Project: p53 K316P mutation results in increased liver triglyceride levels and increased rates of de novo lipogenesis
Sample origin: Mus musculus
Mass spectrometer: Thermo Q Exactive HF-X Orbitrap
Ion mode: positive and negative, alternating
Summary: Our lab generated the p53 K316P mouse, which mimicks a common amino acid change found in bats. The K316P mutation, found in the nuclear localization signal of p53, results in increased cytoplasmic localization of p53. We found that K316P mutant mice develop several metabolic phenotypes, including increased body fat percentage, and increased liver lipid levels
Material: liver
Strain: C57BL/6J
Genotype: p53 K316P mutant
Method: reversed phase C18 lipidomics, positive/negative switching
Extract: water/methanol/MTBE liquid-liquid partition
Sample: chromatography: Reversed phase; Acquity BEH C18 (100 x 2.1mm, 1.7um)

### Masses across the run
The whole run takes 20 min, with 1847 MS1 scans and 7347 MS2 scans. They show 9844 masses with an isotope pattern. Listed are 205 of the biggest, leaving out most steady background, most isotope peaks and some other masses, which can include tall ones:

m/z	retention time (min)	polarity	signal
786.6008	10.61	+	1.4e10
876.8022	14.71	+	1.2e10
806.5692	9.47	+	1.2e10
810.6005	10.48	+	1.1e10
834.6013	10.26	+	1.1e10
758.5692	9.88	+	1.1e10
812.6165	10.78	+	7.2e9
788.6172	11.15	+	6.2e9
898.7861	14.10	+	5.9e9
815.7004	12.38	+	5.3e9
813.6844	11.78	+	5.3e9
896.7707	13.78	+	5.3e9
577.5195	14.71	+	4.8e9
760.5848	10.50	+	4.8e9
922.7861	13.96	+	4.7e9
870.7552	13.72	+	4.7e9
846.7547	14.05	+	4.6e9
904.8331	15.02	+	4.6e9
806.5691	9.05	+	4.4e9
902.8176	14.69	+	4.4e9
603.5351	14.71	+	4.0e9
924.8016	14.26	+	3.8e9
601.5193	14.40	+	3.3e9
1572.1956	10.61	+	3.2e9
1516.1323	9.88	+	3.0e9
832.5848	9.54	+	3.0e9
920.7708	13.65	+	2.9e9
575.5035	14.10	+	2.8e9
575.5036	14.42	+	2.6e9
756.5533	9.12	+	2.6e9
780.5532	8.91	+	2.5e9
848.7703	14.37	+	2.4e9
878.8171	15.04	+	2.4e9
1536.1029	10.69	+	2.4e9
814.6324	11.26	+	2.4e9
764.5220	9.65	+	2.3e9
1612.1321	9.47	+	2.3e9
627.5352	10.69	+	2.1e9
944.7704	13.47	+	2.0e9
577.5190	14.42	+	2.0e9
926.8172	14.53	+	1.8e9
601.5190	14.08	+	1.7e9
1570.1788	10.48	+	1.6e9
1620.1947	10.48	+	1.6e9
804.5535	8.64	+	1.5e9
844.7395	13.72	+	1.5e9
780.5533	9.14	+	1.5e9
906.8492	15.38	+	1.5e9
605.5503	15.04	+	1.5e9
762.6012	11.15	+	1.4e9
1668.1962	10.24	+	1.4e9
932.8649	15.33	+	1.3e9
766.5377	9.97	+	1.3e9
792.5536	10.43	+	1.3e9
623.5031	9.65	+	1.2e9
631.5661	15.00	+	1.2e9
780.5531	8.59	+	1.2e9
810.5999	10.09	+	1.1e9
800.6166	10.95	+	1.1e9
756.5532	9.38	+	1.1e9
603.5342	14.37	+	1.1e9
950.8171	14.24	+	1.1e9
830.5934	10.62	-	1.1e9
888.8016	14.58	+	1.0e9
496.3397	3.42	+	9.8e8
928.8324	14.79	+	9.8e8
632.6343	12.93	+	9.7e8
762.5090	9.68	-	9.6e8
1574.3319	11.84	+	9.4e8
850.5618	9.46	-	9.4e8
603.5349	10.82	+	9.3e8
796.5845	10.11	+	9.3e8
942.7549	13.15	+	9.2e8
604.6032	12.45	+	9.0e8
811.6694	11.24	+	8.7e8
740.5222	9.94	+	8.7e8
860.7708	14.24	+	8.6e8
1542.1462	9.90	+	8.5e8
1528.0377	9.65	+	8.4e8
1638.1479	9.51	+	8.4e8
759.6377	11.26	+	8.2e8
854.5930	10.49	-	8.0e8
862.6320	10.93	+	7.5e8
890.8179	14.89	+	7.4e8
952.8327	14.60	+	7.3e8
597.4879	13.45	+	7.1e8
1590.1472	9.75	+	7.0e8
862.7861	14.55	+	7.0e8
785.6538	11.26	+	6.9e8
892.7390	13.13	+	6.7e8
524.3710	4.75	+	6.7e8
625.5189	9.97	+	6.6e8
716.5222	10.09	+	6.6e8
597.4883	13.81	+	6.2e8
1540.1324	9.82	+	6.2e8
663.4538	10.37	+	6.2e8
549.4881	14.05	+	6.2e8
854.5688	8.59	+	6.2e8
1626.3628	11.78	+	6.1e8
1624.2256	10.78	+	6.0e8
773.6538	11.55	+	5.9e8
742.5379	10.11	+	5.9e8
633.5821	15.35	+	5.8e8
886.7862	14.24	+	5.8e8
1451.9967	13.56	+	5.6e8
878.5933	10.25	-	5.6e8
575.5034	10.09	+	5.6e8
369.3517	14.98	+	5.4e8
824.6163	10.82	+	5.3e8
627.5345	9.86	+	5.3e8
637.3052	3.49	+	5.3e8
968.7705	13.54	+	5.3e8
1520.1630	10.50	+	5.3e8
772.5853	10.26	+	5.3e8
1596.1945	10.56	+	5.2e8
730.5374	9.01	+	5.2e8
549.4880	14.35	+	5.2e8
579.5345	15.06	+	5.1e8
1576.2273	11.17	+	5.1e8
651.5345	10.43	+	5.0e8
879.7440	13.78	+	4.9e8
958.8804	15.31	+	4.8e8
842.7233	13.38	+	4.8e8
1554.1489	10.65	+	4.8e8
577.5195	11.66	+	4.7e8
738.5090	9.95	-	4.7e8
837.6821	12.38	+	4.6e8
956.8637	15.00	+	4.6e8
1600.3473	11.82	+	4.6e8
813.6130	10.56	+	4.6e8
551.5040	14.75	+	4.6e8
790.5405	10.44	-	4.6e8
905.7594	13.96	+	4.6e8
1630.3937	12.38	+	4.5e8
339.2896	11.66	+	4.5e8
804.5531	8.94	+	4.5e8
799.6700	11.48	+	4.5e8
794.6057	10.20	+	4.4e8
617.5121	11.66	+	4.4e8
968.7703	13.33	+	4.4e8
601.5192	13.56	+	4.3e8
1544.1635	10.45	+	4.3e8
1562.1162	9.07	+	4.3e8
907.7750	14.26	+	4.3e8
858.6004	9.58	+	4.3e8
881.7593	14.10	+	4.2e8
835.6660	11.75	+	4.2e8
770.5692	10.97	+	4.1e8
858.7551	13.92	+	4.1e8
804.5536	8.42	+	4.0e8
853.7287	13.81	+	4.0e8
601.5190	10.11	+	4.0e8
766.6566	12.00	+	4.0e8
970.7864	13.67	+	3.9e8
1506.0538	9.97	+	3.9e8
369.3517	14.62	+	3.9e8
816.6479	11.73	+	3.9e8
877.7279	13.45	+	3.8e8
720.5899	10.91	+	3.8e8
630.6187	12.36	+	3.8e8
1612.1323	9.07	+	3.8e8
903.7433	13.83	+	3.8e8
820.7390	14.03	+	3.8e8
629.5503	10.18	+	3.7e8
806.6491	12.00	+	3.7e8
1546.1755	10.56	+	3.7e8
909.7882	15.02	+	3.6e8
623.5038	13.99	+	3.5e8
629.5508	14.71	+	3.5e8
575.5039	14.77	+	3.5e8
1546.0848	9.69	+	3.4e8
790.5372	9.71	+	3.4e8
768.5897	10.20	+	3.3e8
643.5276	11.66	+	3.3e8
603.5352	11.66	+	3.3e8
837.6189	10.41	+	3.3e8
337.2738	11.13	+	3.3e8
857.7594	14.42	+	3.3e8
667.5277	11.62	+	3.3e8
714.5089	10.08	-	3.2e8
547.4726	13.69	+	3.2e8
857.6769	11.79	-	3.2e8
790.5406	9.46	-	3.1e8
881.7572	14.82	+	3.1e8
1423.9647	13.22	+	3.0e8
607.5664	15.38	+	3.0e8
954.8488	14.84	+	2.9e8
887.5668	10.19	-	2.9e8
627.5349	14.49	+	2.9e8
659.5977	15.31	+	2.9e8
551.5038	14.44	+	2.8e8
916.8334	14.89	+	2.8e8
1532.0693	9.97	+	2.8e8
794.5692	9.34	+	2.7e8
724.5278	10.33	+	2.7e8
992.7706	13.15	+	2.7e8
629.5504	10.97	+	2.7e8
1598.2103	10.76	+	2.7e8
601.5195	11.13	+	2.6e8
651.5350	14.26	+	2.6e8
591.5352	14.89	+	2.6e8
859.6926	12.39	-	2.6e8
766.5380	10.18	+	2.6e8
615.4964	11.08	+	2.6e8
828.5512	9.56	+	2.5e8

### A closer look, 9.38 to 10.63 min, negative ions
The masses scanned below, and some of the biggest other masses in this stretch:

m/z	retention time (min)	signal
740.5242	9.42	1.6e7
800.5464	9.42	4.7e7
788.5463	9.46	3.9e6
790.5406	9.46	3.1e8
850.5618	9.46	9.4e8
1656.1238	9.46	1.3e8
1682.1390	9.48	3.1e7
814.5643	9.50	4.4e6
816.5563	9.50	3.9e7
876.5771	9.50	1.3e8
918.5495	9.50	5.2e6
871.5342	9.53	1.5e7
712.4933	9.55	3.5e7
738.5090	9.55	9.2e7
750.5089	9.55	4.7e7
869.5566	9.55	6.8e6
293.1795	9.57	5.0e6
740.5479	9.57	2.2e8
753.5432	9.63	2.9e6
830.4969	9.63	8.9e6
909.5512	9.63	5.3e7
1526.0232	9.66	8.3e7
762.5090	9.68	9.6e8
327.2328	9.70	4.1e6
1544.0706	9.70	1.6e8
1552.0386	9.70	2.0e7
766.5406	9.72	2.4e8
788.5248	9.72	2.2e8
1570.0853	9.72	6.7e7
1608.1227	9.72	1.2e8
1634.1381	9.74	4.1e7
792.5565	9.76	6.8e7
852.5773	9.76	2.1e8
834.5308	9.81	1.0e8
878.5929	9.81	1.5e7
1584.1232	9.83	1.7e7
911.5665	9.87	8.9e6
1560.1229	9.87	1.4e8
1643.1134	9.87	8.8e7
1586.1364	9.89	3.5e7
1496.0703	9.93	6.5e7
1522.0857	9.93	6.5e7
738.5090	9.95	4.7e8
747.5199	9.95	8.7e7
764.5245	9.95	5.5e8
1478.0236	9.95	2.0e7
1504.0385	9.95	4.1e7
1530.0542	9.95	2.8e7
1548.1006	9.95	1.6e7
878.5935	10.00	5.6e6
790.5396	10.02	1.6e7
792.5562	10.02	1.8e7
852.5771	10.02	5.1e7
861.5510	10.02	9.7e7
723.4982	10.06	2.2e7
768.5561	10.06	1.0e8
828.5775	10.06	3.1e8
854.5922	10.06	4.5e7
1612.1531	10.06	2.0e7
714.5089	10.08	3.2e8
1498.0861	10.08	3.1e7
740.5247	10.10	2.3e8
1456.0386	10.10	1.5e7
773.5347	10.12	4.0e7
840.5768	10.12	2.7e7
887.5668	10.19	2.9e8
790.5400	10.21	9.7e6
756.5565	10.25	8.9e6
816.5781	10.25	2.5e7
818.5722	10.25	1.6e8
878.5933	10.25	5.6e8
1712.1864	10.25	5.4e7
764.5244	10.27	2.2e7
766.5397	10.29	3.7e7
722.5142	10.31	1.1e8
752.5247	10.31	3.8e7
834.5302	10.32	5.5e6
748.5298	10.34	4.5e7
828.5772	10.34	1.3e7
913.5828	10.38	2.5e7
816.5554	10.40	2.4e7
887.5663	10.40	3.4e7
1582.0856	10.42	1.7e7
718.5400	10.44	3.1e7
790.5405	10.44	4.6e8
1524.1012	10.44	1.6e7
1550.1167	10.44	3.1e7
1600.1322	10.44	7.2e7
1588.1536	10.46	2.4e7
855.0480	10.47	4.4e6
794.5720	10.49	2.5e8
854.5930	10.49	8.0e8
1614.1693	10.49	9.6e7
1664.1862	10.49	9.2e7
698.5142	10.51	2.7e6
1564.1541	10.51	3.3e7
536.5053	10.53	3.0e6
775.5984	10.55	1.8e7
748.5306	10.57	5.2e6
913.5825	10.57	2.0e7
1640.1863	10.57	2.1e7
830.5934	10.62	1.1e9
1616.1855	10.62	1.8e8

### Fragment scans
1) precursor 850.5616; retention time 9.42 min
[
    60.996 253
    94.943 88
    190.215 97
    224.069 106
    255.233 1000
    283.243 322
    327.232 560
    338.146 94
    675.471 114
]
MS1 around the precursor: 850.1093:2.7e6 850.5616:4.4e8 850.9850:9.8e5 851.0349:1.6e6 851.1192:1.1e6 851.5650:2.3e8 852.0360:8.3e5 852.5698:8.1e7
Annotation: Best ion formula, uncertain: C47H81NO10P-. (p = 0.72).
Assigned peaks: 255.233 C16H31O2-; 283.243 C21H31-; 327.232 C15H36O5P-

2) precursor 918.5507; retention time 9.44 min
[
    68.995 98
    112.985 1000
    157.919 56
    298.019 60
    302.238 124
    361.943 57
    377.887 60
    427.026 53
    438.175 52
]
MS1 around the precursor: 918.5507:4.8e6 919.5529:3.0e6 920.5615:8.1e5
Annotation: Best ion formula, uncertain: C48H82NNaO12P-. Another ion of the same compound would help confirm this.

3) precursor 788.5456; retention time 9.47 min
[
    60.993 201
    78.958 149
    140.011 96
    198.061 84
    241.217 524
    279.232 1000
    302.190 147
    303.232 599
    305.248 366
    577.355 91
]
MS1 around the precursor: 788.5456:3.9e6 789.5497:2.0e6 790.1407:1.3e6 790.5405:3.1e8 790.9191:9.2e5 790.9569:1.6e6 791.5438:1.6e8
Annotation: Best ion formula, uncertain: C42H79NO10P-. Another ion of the same compound would help confirm this.

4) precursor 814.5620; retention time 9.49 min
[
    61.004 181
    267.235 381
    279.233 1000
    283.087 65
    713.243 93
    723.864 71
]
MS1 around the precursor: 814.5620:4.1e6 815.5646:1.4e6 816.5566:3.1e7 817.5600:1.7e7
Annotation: C44H81NO10P-; most likely C43H80NO8P as [M+HCOO]-. No structure assigned. (p = 0.93). Class: Glycerophospholipids. This scan alone may not settle the call.
Assigned peaks: 267.235 C17H31O2-; 279.233 C18H31O2-

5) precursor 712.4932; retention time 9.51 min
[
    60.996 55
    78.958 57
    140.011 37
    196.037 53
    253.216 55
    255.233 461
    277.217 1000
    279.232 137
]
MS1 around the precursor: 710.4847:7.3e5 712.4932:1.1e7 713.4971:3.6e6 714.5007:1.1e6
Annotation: C39H71NO8P-; most likely C39H72NO8P as [M-H]-. No structure assigned. (p = 0.93). Class: Glycerophospholipids. This scan alone may not settle the call.
Assigned peaks: 277.217 C18H29O2-

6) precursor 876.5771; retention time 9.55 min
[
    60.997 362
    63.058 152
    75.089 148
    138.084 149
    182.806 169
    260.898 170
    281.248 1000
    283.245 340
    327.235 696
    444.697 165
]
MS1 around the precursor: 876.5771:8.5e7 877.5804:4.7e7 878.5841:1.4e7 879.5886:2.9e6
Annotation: The ion is C49H83NO10P-. This scan alone may not settle the call.

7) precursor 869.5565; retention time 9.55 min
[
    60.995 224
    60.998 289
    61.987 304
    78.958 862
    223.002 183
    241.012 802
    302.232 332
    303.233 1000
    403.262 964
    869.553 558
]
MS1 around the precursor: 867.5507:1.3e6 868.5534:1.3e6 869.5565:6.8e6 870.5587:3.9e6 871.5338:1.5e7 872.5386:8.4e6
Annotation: The ion is C47H82O12P-. (p = 0.98). Class: Glycerophospholipids. This scan alone may not settle the call.
Assigned peaks: 223.002 C6H8O7P-; 241.012 C6H10O8P-; 303.233 C20H31O2-; 403.262 C21H40O5P-; 869.553 precursor

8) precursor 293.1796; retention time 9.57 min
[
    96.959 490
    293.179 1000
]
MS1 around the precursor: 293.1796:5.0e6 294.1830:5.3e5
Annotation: The ion is C14H29O4S-. This scan alone may not settle the call.

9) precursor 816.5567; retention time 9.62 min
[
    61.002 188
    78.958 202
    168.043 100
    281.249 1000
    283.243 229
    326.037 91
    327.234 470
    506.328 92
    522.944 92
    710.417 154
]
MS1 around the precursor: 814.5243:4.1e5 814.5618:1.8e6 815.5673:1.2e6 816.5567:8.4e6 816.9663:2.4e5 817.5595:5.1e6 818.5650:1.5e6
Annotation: C47H79NO8P-; most likely C47H80NO8P as [M-H]-. No structure assigned. (p = 0.93).
Chance of each structure for C47H80NO8P [M-H]-: 17% CCC=CCC=CCC=CCC=CCC=CCC=CCCC(=O)OC(COC(=O)CCCCCCCC=CCCCCCCCC)COP(=O)(O)OCCN(C)C; 13% CCC=CCC=CCC=CCC=CCC=CCC=CCCC(=O)OCC(COP(=O)(O)OCCN(C)C)OC(=O)CCCCCCCC=CCCCCCCCC; 70% not listed
Assigned peaks: 168.043 C8H8O4-•; 281.249 C18H33O2-; 327.234 C22H31O2-

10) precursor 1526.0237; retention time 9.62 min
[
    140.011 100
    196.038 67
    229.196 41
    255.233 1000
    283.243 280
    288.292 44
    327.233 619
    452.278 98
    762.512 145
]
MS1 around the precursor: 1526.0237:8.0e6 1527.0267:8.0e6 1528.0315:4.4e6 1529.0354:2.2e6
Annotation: [2M-H]- of PE 38:6, C43H74NO8P. Another ion of the same compound would help confirm this. (p = 0.91).
Assigned peaks: 140.011 C6H4O4-•; 196.038 C5H11NO5P-; 229.196 C17H25-; 255.233 C16H31O2-; 283.243 C21H31-; 288.292 C17H38NO2-

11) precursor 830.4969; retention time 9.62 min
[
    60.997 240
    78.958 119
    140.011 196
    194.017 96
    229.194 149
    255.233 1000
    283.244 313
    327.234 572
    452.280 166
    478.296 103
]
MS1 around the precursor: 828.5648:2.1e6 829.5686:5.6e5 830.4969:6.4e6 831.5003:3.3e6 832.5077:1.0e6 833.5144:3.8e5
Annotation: Appears at about the same time as scan 10, and together they fit one molecule, C43H74NO8P, as [2M-H]- there and [M-H+HCOONa]- here. Likely the lipid PE 38:6 (C43H74NO8P, [M-H+HCOONa]-). Another ion of the same compound would help confirm this. (p = 0.84).
Assigned peaks: 255.233 C16H31O2-; 283.244 C21H31-; 327.234 C22H31O2-

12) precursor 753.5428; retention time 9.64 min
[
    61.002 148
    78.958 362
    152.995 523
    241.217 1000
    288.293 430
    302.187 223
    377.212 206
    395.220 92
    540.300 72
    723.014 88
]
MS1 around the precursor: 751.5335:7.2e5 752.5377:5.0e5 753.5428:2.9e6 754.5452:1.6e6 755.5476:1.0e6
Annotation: Best ion formula, uncertain: C43H78O8P-. Another ion of the same compound would help confirm this.

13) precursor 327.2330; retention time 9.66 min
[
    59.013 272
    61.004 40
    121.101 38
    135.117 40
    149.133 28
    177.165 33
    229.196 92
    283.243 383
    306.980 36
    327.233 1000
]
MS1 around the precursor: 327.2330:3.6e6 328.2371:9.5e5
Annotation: The ion is C22H31O2-. May be an in-source fragment.

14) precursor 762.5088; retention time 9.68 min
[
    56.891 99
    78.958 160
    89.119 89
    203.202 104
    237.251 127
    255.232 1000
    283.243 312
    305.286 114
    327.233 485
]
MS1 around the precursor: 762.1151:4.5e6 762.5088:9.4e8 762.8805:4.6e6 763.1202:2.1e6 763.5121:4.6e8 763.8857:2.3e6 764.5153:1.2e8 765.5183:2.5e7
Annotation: Elutes with scan 10, and together they fit one molecule, C43H74NO8P, as [2M-H]- there and [M-H]- here. The ion is then C43H73NO8P-.

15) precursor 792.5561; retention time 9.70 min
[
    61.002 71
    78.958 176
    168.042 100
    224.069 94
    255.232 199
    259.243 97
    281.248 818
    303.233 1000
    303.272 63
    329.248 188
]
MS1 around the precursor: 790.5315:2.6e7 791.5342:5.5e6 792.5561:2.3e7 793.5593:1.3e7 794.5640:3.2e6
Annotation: Tentatively PE-NMe2(20:4(8Z,11Z,14Z,17Z)/18:1(11Z)), CCC=CCC=CCC=CCC=CCCCCCCC(=O)OCC(COP(=O)(O)OCCN(C)C)OC(=O)CCCCCCCCCC=CCCCCCC or a related isomer (C45H80NO8P, [M-H]-).

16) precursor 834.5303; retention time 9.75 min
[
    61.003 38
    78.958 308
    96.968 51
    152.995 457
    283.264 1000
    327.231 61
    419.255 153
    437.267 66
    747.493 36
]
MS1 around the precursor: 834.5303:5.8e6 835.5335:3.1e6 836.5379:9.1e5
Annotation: The ion is C46H77NO10P-. (p = 0.94). Class: Glycerophospholipids. Another ion of the same compound would help confirm this.
Assigned peaks: 283.264 C18H35O2-; 327.231 C15H36O5P-; 437.267 C21H42O7P-

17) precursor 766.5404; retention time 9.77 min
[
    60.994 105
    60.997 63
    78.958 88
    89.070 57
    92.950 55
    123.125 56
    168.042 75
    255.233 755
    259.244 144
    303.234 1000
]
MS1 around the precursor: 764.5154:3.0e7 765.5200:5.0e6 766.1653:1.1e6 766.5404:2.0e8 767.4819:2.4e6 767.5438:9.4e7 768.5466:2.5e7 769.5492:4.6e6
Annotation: C43H77NO8P-; most likely C43H78NO8P as [M-H]-. No structure assigned. (p = 0.98). Class: Glycerophospholipids.
Chance of each structure for C43H78NO8P [M-H]-: 17% CCCCCC=CCC=CCC=CCC=CCCCC(=O)OC(COC(=O)CCCCCCCCCCCCCCC)COP(=O)(O)OCCN(C)C; 6% CCC=CCC=CCC=CCC=CCCCCCCC(=O)OCC(COP(=O)(O)OCCN(C)C)OC(=O)CCCCCCCCCCCCCCC; 77% not listed
Assigned peaks: 60.994 CHO3-; 255.233 C16H31O2-; 259.244 C19H31-; 303.234 C20H31O2-

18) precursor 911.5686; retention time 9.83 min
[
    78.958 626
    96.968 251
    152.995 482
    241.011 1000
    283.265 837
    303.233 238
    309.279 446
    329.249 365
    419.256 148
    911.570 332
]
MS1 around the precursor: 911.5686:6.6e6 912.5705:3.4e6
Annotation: Fragments are those of a phosphatidylinositol. Mass fits PI 40:5, C49H85O13P, as [M-H]-. Sum composition; the individual chains are not resolved.
Assigned peaks: 283.265 C18H35O2-; 303.233 C20H31O2-; 329.249 C22H33O2-; 911.570 precursor

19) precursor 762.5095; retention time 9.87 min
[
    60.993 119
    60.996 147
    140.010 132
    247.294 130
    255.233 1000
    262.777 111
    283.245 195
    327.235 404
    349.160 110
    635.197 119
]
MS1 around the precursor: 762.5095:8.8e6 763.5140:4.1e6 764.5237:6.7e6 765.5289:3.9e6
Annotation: This mass peaks at the same time as that of scan 10, and together they fit one molecule, C43H74NO8P, as [2M-H]- there and [M-H]- here. [M-H]- of PE 38:6, C43H74NO8P. (p = 0.94).
Assigned peaks: 60.993 CHO3-; 255.233 C16H31O2-; 283.245 C21H31-; 327.235 C22H31O2-; 349.160 C26H21O-

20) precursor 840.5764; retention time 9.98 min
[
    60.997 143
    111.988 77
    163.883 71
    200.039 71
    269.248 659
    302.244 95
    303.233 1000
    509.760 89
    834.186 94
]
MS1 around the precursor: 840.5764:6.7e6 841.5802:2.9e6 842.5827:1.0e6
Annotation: The ion is C46H83NO10P-. This scan alone may not settle the call.

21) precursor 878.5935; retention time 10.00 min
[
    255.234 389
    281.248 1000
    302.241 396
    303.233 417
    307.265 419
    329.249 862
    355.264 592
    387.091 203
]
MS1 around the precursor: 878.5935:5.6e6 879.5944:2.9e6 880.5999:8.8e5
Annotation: The ion is C49H85NO10P-. (p = 0.97). Class: Glycerophospholipids.
Assigned peaks: 255.234 C16H31O2-; 307.265 C20H35O2-; 329.249 C22H33O2-; 355.264 C17H40O5P-

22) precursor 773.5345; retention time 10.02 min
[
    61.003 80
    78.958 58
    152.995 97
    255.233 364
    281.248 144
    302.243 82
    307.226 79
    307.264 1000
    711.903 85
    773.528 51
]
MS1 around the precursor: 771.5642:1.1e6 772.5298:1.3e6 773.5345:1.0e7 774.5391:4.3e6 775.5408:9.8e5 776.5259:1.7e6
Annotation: C42H78O10P-; most likely C42H79O10P as [M-H]-. No structure assigned. (p = 0.93). Class: Glycerophospholipids. This scan alone may not settle the call.
Assigned peaks: 255.233 C16H31O2-; 307.264 C20H35O2-; 773.528 precursor

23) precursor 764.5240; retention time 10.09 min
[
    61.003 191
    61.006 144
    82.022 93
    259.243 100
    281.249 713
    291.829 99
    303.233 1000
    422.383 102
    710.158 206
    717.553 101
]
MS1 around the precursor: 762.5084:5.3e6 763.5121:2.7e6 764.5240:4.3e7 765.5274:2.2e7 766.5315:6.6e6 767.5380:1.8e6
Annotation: The ion is C43H75NO8P-. This scan alone may not settle the call.

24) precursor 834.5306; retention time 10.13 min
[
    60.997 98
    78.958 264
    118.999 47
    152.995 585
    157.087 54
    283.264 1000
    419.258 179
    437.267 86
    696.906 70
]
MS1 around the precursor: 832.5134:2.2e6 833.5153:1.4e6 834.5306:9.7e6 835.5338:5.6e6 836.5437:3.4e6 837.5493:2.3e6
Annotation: Best ion formula, uncertain: C46H77NO10P-. The call may need more than this one scan. (p = 0.63).
Assigned peaks: 118.999 C3H3O5-; 157.087 C8H13O3-; 283.264 C18H35O2-; 419.258 C21H40O6P-

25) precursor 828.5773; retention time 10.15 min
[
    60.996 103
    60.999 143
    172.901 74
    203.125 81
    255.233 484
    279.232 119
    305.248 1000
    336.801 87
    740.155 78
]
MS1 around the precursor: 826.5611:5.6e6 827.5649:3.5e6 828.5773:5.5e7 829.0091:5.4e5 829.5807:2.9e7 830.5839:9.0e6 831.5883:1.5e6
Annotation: Best ion formula, uncertain: C45H83NO10P-. Another ion of the same compound would help confirm this.

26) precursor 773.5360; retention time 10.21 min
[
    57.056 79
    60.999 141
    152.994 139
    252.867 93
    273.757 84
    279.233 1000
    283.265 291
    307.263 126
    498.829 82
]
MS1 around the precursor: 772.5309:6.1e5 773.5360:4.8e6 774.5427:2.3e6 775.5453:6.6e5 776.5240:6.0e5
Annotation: C42H78O10P-; most likely C42H79O10P as [M-H]-. No structure assigned. (p = 0.93). Class: Glycerophospholipids. This scan alone may not settle the call.
Assigned peaks: 279.233 C18H31O2-; 283.265 C18H35O2-

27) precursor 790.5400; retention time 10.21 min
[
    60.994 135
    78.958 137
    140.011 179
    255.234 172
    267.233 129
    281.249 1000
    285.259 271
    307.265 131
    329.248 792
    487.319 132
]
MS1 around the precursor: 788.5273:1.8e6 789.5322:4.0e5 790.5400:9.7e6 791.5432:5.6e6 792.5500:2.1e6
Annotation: The ion is C45H77NO8P-. This scan alone may not settle the call.

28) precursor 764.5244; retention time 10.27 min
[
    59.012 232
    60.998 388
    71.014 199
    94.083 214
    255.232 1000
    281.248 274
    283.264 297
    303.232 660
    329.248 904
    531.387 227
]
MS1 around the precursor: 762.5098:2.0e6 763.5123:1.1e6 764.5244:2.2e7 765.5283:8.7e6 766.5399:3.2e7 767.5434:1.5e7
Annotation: The ion is C43H75NO8P-.

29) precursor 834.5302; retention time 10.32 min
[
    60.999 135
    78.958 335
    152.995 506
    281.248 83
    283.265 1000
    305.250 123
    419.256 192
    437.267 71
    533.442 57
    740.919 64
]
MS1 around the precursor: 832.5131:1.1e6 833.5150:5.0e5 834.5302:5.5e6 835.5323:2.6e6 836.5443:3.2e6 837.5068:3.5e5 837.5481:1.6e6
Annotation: Best ion formula, uncertain: C46H77NO10P-. The call may need more than this one scan.

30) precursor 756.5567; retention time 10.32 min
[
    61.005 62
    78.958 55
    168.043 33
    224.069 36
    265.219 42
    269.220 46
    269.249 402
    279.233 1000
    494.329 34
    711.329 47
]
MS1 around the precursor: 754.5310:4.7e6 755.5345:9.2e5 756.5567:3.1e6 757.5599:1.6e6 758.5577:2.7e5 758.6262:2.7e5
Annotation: The ion is C42H79NO8P-. This scan alone may not settle the call.

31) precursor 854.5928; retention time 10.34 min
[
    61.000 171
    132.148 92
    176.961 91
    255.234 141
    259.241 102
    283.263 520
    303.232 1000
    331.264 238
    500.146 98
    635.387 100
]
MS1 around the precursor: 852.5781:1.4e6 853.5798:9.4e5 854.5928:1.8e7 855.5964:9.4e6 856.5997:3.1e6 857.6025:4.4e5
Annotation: The ion is C47H85NO10P-. This scan alone may not settle the call.

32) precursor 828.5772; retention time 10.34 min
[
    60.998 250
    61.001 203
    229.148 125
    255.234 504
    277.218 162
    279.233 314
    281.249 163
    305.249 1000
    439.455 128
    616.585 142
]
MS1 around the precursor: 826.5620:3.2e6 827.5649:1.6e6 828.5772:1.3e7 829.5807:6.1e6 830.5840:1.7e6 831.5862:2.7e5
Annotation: C45H83NO10P-; most likely C44H82NO8P as [M+HCOO]-. No structure assigned. (p = 0.82). Class: Glycerophospholipids.
Assigned peaks: 229.148 C15H19NO-•; 255.234 C16H31O2-; 277.218 C18H29O2-; 279.233 C18H31O2-; 281.249 C18H33O2-; 305.249 C20H33O2-; 439.455 C29H59O2-

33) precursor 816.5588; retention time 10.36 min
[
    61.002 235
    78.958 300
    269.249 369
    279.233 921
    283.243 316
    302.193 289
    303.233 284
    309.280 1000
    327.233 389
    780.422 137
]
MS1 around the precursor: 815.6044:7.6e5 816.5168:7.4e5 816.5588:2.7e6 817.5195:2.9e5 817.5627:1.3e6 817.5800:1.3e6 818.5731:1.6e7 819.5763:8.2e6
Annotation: Lipid: PE 20:1_22:6 (C47H80NO8P, [M-H]-). Double-bond positions are not determined.
Assigned peaks: 269.249 C17H33O2-; 302.193 C22H24N-

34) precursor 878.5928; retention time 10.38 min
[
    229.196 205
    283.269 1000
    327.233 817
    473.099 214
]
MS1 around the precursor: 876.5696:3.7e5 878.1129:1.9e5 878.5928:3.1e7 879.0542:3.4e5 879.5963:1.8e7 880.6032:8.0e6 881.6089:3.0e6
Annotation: Best ion formula, uncertain: C49H85NO10P-.

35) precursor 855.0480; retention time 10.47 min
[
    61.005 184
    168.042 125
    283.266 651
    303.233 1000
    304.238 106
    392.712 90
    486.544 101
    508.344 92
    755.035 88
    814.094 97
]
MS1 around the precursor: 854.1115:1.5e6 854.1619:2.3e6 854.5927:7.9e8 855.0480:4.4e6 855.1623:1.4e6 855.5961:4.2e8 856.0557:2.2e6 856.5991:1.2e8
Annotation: Small ions: 168.042 C6H6N3O3-. The spectrum may be mixed.

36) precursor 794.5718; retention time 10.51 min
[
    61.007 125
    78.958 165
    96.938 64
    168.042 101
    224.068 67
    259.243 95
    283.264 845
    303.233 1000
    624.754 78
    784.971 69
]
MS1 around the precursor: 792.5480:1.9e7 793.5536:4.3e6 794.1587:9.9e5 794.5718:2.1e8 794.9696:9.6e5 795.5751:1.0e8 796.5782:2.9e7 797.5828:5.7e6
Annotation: Best ion formula, uncertain: C45H81NO8P-. Another ion of the same compound would help confirm this.

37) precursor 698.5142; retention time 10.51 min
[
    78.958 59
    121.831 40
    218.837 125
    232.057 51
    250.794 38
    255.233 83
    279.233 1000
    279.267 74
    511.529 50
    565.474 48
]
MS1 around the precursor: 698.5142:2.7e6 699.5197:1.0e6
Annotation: C39H73NO7P-; most likely C39H74NO7P as [M-H]-. No structure assigned. (p = 0.95). Class: Glycerophospholipids.
Assigned peaks: 255.233 C16H31O2-; 279.233 C18H31O2-; 511.529 C37H67-

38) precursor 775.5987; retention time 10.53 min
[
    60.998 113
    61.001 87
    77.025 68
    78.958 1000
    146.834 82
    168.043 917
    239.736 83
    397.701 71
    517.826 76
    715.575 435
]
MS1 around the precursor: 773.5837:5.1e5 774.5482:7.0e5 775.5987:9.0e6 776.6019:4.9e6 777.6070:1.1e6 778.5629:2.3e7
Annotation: SM 36:1;O2, C41H83N2O6P, [M+HCOO]-; sphingomyelin by its class-specific fragments. Sum composition; the individual chains are not resolved.
Assigned peaks: 77.025 C2H5O3-; 168.043 C8H8O4-•

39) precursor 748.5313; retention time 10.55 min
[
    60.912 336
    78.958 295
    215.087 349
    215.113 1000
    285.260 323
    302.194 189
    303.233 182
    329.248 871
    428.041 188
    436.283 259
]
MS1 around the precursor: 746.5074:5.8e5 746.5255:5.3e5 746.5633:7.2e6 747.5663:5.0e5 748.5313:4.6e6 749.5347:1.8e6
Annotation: The ion is C43H75NO7P-. This scan alone may not settle the call.

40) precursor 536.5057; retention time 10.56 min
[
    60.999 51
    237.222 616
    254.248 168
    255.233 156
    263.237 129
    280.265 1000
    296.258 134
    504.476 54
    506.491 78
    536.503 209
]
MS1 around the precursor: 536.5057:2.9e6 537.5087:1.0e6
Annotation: Best ion formula, uncertain: C34H66NO3-. Another ion of the same compound would help confirm this.

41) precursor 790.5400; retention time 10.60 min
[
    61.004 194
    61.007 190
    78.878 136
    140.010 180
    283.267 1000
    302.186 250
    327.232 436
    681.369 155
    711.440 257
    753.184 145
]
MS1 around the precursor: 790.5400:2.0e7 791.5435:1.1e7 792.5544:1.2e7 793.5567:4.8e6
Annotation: The ion is C45H77NO8P-.

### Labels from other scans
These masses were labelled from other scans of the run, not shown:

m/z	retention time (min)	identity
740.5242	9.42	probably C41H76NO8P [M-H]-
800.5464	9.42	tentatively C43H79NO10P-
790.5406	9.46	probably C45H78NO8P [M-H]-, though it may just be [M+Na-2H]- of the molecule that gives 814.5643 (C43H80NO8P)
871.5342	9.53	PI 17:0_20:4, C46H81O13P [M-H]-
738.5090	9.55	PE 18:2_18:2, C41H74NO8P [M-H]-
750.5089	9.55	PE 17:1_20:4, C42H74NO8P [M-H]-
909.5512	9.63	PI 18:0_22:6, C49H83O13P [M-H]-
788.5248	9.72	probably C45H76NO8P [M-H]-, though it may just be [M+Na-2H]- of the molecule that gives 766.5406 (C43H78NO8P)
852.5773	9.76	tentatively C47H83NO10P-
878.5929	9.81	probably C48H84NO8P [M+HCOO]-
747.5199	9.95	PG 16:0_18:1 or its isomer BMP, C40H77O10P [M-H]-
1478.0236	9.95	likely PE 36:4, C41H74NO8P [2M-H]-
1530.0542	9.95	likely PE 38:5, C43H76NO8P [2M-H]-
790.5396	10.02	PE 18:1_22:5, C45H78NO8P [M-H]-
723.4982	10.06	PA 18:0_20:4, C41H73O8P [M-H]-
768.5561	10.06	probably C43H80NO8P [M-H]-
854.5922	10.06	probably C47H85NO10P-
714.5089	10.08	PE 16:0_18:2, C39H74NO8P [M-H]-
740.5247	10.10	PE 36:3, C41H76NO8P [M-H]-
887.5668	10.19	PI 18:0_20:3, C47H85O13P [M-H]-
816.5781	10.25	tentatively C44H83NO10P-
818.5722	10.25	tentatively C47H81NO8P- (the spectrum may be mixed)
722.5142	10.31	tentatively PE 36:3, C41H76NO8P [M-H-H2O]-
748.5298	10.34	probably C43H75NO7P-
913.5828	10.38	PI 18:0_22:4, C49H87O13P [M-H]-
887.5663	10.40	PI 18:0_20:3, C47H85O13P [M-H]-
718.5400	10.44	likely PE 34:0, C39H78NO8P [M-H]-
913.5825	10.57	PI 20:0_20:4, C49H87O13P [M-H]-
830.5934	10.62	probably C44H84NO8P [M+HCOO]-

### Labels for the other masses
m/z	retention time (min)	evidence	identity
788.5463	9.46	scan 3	tentatively C42H79NO10P-
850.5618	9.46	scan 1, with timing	tentatively C47H81NO10P-, though it may just be [M-H+CH3COONa]- of the molecule that gives 814.5643 (C43H80NO8P)
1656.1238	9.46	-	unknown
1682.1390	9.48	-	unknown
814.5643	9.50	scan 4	probably C43H80NO8P [M+HCOO]-
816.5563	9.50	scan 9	probably C47H80NO8P [M-H]-
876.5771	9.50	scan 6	probably C49H83NO10P-
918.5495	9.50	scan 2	tentatively C48H82NNaO12P-
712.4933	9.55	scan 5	probably C39H72NO8P [M-H]-
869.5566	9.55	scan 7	probably C47H82O12P-
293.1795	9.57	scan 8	probably C14H29O4S-
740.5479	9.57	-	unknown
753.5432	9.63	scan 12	tentatively C43H78O8P-
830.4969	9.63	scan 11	likely PE 38:6, C43H74NO8P [M-H+HCOONa]-
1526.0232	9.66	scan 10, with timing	probably [2M-H]- of the molecule that gives 762.5090 (PE 38:6)
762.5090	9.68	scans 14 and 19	PE 38:6, C43H74NO8P [M-H]-
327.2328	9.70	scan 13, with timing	C22H31O2-, probably an in-source fragment of the molecule that gives 762.5090 (PE 38:6)
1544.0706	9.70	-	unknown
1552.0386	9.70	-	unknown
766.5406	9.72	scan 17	probably C43H78NO8P [M-H]-
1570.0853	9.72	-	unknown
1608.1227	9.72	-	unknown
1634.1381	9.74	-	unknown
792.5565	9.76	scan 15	tentatively PE-NMe2(20:4(8Z,11Z,14Z,17Z)/18:1(11Z)) or an isomer, C45H80NO8P [M-H]-
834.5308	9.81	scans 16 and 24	probably C46H77NO10P-
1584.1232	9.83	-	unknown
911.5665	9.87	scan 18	PI 40:5, C49H85O13P [M-H]-
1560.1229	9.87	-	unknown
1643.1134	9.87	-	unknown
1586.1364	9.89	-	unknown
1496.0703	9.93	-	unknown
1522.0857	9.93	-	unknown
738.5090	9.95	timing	probably [M-H]- of the molecule that gives 1478.0236 (likely PE 36:4)
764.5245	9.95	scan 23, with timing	probably [M-H]- of the molecule that gives 1530.0542 (likely PE 38:5)
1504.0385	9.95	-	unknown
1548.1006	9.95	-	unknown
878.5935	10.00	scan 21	C49H85NO10P-
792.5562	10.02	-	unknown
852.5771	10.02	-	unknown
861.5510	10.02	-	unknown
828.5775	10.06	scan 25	tentatively C45H83NO10P-
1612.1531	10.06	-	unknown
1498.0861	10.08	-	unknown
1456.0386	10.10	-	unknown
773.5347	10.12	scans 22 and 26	probably C42H79O10P [M-H]-
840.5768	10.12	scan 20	probably C46H83NO10P-
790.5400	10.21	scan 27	probably C45H77NO8P-
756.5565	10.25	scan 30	probably C42H79NO8P-
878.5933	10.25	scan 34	tentatively C49H85NO10P-
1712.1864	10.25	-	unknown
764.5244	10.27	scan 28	probably C43H75NO8P-
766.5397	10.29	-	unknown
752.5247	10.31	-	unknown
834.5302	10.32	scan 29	tentatively C46H77NO10P-
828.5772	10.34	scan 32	probably C44H82NO8P [M+HCOO]-
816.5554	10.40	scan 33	PE 20:1_22:6, C47H80NO8P [M-H]-
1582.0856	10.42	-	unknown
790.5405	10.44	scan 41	probably C45H77NO8P-
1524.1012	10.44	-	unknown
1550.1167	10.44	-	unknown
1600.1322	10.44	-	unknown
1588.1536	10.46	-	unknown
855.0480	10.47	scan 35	unknown
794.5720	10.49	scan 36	tentatively C45H81NO8P-
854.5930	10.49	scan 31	probably C47H85NO10P-
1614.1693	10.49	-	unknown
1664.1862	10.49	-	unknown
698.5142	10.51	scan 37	probably C39H74NO7P [M-H]-
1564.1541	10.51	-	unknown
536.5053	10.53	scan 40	tentatively C34H66NO3-
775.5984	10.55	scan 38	SM 36:1;O2, C41H83N2O6P [M+HCOO]-
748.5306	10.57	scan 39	probably C43H75NO7P-
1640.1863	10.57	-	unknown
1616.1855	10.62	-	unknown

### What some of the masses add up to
- At 9.68 min, 3 masses probably come from one molecule, PE 38:6 (C43H74NO8P): 762.5090 [M-H]-, 1526.0232 [2M-H]- and 327.2328 fragment.
- At 9.95 min, 2 masses probably come from one molecule, likely PE 38:5 (C43H76NO8P): 1530.0542 [2M-H]- and 764.5245 [M-H]-.
- At 9.95 min, 2 masses probably come from one molecule, likely PE 36:4 (C41H74NO8P): 1478.0236 [2M-H]- and 738.5090 [M-H]-.